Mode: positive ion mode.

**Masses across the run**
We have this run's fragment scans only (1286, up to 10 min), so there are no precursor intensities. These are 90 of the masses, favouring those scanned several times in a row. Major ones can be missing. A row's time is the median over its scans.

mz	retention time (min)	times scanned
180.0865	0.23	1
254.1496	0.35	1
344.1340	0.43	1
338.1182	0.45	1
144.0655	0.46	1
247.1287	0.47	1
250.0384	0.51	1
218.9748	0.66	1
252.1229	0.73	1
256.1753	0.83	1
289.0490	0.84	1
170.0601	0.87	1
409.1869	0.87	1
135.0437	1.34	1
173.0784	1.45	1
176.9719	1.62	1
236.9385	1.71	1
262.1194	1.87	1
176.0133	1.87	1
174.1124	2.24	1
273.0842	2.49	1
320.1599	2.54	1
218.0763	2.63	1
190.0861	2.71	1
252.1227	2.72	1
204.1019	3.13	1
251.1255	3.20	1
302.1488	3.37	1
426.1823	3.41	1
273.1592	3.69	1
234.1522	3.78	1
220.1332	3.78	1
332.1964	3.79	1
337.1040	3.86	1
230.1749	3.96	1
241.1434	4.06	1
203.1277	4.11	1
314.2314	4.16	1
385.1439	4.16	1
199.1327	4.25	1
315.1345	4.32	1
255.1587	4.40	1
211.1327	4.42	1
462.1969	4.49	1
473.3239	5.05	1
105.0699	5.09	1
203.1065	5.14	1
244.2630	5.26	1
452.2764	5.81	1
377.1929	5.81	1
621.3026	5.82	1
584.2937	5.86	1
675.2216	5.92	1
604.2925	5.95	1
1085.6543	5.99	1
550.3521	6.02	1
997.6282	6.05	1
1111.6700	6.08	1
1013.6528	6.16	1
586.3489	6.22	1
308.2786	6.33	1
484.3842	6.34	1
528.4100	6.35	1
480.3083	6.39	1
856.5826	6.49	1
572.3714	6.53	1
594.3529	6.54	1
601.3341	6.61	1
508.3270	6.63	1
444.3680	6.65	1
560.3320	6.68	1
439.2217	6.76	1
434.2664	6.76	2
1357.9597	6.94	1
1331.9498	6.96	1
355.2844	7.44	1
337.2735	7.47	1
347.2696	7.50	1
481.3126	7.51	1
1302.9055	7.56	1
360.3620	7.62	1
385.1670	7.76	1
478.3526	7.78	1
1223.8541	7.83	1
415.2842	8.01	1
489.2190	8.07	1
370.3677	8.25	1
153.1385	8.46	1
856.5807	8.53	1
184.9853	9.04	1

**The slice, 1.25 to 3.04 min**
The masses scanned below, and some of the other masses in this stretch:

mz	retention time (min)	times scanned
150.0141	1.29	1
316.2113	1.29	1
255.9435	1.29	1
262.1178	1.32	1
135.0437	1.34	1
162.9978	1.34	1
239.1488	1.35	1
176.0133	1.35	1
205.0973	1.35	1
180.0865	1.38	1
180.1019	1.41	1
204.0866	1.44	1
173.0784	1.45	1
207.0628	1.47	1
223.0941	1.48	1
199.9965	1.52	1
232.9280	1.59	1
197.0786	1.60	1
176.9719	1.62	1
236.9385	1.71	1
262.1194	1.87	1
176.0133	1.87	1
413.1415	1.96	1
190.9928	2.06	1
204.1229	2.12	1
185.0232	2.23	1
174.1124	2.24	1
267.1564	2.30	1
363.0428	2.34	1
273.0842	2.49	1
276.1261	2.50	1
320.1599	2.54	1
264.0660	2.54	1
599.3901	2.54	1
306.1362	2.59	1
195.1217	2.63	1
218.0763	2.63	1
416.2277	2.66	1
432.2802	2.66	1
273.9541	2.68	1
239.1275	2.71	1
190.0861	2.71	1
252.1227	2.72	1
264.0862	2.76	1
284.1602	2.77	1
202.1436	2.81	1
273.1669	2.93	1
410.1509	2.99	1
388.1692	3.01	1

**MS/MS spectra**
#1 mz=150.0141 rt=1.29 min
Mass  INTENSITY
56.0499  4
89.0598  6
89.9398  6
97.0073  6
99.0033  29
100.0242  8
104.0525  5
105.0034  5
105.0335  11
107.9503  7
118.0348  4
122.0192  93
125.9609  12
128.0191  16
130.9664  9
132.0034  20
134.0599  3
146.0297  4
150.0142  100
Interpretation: Losses from the precursor: H2O to 132.0034, CO to 122.0192. Formula: undetermined. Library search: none.

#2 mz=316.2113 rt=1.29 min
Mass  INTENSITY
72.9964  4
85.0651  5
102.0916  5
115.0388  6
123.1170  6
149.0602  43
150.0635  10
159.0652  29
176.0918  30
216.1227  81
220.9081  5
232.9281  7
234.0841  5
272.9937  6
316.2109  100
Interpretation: Tentatively COC(=O)CCC(=O)OCCN1C(C)(C)CC(O)CC1(C)C or a related isomer (C16H29NO5, [M+H]+). Estimated probability 0.52.
Assigned peaks:
- 316.2109 = C16H30NO5+ precursor
- 216.1227 = C10H18NO4+
- 176.0918 = C7H14NO4+
- 159.0652 = C7H11O4+
- 149.0602 = C9H9O2+
- 123.1170 = C9H15+
- 115.0388 = C5H7O3+
- 102.0916 = C5H12NO+
- 85.0651 = C5H9O+
Ranked candidates for C16H29NO5 [M+H]+:
- COC(=O)CCC(=O)OCCN1C(C)(C)CC(O)CC1(C)C, p=41%
- C=C(CC(=O)OC)OOCCN1C(C)(C)CC(O)CC1(C)C, p=7%
- COC(=O)CCC(=O)OCCN1C(C)(C)CCC(O)C1(C)C, p=5%
- not listed, p=47%

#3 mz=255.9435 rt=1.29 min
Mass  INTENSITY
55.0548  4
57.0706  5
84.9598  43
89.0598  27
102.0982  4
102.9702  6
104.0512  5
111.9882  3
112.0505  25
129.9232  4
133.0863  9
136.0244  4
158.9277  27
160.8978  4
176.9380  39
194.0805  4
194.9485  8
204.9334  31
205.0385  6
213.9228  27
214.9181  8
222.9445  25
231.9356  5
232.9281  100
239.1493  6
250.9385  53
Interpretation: Likely inorganic or metal-containing ion. Estimated probability 0.80.

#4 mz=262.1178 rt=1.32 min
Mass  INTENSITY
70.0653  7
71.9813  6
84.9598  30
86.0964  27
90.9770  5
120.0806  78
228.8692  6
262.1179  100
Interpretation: Low-mass fragments fit 120.0806 C8H10N+, 86.0964 C5H12N+, 70.0653 C4H8N+. Formula: undetermined. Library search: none.

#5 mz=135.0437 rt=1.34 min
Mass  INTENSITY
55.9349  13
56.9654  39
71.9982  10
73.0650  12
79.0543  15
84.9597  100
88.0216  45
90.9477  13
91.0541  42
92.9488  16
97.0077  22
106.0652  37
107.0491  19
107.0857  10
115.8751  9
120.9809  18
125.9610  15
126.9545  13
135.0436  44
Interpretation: Best ion formula, uncertain: C8H7O2+.

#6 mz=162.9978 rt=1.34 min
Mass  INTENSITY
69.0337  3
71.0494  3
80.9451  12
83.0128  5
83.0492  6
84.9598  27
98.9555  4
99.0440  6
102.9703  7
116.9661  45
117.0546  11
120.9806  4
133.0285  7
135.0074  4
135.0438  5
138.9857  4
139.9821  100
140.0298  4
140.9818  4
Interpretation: Formula: undetermined. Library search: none.

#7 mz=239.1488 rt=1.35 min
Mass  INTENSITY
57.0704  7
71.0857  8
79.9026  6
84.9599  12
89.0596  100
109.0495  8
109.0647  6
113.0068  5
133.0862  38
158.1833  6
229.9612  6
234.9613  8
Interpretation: Tentatively pentaethylene glycol, OCCOCCOCCOCCOCCO (C10H22O6, [M+H]+). Estimated probability 0.70.
Assigned peaks:
- 133.0862 = C6H13O3+
- 109.0647 = C7H9O+
- 109.0495 = C3H9O4+
- 89.0596 = C4H9O2+
- 71.0857 = C5H11+
- 57.0704 = C4H9+
Ranked candidates for C10H22O6 [M+H]+:
- pentaethylene glycol, OCCOCCOCCOCCOCCO, p=70%
- not listed, p=30%

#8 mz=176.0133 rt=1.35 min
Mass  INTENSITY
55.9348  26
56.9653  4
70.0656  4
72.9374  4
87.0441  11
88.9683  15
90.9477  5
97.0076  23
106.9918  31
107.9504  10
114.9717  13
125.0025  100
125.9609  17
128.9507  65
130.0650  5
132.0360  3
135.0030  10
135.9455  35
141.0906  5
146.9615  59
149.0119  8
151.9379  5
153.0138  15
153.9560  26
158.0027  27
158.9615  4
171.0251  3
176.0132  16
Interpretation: Losses from the precursor: H2O to 158.0027, C5H8 to 107.9504. Formula: undetermined. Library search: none.

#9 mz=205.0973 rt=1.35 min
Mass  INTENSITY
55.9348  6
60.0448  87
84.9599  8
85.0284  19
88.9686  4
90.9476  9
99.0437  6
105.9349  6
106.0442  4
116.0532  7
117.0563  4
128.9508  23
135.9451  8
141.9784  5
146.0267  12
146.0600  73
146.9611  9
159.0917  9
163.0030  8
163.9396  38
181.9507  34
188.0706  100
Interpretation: Likely Tryptophan, NC(Cc1c[nH]c2ccccc12)C(=O)O (C11H12N2O2, [M+H]+). Estimated probability 0.79. Likely class: Indoles and derivatives. This scan alone may not settle the call.
Assigned peaks:
- 188.0706 = C11H10NO2+ (loss of NH3)
- 159.0917 = C10H11N2+ tryptophan immonium
- 146.0600 = C9H8NO+ (loss of C2H5NO)
- 99.0437 = C5H7O2+
- 85.0284 = C4H5O2+
- 60.0448 = C2H6NO+
Ranked candidates for C11H12N2O2 [M+H]+:
- Tryptophan, NC(Cc1c[nH]c2ccccc12)C(=O)O, p=79%
- not listed, p=21%

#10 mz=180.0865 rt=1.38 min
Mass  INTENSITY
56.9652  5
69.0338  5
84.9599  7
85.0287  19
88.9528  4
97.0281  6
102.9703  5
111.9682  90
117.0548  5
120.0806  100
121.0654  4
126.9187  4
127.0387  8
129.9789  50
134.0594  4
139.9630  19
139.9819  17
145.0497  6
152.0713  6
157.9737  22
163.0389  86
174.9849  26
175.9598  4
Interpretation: Best ion formula, uncertain: C6H14NO5+. The call may need more than this one scan. Some main peaks are unassigned, so the spectrum may be mixed.

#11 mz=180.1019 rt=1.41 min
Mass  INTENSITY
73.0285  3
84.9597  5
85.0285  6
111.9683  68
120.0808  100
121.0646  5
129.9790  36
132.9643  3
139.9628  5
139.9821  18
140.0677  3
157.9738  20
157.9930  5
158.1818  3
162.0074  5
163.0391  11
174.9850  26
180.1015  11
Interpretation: Likely Methyl l-phenylalaninate, COC(=O)C(N)Cc1ccccc1 (C10H13NO2, [M+H]+). Some main peaks are unassigned, so the spectrum may be mixed.

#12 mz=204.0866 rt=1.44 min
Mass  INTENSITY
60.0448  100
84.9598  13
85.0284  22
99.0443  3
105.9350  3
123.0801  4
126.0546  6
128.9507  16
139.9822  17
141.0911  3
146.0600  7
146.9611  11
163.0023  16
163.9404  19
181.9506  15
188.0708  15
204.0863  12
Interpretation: Best ion formula, uncertain: C8H14NO5+. The call may need more than this one scan. Estimated probability 0.82.
Assigned peaks:
- 204.0863 = C8H14NO5+ precursor
- 126.0546 = C6H8NO2+ (loss of C2H6O3)
- 85.0284 = C4H5O2+
- 60.0448 = C2H6NO+
Ranked candidates:
- N-Acetyl-glucopyranosylamine, CC(=O)NC1OC(CO)C(O)C(O)C1O as [M+H-H2O]+, p=7%
- CC(=O)NC1=CC(O)C(O)C(CO)O1 as [M+H]+, p=4%
- not listed, p=89%

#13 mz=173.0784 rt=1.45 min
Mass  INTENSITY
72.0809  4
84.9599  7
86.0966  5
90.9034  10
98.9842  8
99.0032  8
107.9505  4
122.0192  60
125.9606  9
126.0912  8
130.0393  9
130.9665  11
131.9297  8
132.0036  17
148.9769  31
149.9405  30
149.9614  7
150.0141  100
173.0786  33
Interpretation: Best ion formula, uncertain: C6H14NaO4+. The call may need more than this one scan. Some main peaks are unassigned, so the spectrum may be mixed.

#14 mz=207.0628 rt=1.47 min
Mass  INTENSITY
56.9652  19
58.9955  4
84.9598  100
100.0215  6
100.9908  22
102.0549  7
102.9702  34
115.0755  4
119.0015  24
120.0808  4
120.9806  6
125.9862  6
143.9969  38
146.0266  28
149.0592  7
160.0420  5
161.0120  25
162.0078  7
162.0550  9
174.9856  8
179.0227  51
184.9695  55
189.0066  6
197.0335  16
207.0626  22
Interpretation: Ion formula C9H12NaO4+; adduct and structure open. Another ion of the same compound would help confirm this. Some main peaks are unassigned, so the spectrum may be mixed.

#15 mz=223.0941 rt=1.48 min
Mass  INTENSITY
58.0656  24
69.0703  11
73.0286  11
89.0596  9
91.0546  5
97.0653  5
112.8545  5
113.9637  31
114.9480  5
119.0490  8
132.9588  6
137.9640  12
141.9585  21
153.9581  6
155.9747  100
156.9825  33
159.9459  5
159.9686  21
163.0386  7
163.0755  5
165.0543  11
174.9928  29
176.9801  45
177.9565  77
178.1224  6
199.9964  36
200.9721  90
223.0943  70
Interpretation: Best ion formula, uncertain: C10H16NaO4+. Another ion of the same compound would help confirm this. Some main peaks are unassigned, so the spectrum may be mixed.

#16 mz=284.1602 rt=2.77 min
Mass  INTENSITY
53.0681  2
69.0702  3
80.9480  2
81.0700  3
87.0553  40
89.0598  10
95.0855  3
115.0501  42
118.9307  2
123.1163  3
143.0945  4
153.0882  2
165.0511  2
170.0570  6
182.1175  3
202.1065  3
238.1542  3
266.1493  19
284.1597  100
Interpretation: Best ion formula, uncertain: C13H22N3O4+. Estimated probability 0.85.
Assigned peaks:
- 284.1597 = C13H22N3O4+ precursor
- 266.1493 = C13H20N3O3+ (loss of H2O)
- 238.1542 = C12H20N3O2+ (loss of CH2O2)
- 202.1065 = C9H16NO4+ (loss of C4H6N2)
- 182.1175 = C10H16NO2+
- 123.1163 = C9H15+
- 115.0501 = C4H7N2O2+
- 95.0855 = C7H11+
- 87.0553 = C3H7N2O+
- 81.0700 = C6H9+
- 69.0702 = C5H9+

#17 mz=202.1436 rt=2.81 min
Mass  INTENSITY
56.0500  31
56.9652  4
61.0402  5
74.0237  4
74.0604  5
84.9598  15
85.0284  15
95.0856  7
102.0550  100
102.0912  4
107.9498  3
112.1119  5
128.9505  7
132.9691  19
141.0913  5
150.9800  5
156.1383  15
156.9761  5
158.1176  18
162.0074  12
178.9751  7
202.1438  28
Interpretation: C10H20NO3+; most likely C10H19NO3 as [M+H]+. No structure assigned. Estimated probability 0.85. Likely class: Carboxylic acids and derivatives.
Assigned peaks:
- 202.1438 = C10H20NO3+ precursor
- 158.1176 = C8H16NO2+ (loss of C2H4O)
- 156.1383 = C9H18NO+ (loss of CH2O2)
- 141.0913 = C8H13O2+ (loss of C2H7NO)
- 112.1119 = C7H14N+ (loss of C3H6O3)
- 102.0550 = C4H8NO2+
- 95.0856 = C7H11+
- 85.0284 = C4H5O2+
- 74.0604 = C3H8NO+
- 56.0500 = C3H6N+
Ranked candidates for C10H19NO3 [M+H]+:
- N-(5-Methyl-3-oxohexyl)alanine, CC(C)CC(=O)CCNC(C)C(=O)O, p=38%
- 2-(cyclohexylamino)-3-hydroxybutanoic acid, CC(O)C(NC1CCCCC1)C(=O)O, p=20%
- not listed, p=42%

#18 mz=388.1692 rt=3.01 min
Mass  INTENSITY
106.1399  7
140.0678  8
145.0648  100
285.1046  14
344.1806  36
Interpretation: Losses from the precursor: CO2 to 344.1806. Tentative formulas, best first: C20H26N3O3S+, score 0.46. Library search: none.

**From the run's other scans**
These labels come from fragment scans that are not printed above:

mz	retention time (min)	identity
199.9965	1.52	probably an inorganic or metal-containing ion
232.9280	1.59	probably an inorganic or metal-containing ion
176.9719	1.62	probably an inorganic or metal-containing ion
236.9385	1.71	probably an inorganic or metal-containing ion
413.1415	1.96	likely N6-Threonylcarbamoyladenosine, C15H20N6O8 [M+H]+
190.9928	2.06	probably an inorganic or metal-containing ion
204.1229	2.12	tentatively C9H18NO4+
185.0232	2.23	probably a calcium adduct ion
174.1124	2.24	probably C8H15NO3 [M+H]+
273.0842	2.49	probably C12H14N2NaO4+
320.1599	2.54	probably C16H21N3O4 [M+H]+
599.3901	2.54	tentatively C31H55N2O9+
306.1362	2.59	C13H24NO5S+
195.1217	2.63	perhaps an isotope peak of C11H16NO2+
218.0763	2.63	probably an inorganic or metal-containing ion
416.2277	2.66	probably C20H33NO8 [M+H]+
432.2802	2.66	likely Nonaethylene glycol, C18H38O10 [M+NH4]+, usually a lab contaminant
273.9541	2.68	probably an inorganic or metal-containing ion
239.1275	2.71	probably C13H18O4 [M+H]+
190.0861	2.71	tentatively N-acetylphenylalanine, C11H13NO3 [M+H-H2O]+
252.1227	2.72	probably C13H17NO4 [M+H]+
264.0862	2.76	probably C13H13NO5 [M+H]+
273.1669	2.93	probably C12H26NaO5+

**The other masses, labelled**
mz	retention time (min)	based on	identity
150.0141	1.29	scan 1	unassigned
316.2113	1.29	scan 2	tentatively COC(=O)CCC(=O)OCCN1C(C)(C)CC(O)CC1(C)C or an isomer, C16H29NO5 [M+H]+, usually a lab contaminant
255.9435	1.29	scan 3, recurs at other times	probably an inorganic or metal-containing ion (perhaps background, or a peak's tail)
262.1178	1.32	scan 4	unassigned
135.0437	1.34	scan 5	tentatively C8H7O2+
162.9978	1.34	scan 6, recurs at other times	unassigned (perhaps background, or a peak's tail)
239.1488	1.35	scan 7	tentatively pentaethylene glycol, C10H22O6 [M+H]+, usually a lab contaminant
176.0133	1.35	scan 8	unassigned
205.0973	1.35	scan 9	likely Tryptophan, C11H12N2O2 [M+H]+
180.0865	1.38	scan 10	tentatively C6H14NO5+ (the spectrum may be mixed)
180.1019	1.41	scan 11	likely Methyl l-phenylalaninate, C10H13NO2 [M+H]+ (the spectrum may be mixed)
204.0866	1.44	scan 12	tentatively C8H14NO5+
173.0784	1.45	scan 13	tentatively C6H14NaO4+ (the spectrum may be mixed)
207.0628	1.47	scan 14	probably C9H12NaO4+ (the spectrum may be mixed)
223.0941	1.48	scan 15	tentatively C10H16NaO4+ (the spectrum may be mixed)
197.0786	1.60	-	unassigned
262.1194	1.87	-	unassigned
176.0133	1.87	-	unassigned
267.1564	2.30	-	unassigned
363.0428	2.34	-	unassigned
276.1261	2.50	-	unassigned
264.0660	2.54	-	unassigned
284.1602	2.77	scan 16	tentatively C13H22N3O4+
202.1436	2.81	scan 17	probably C10H19NO3 [M+H]+
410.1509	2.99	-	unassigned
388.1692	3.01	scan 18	unassigned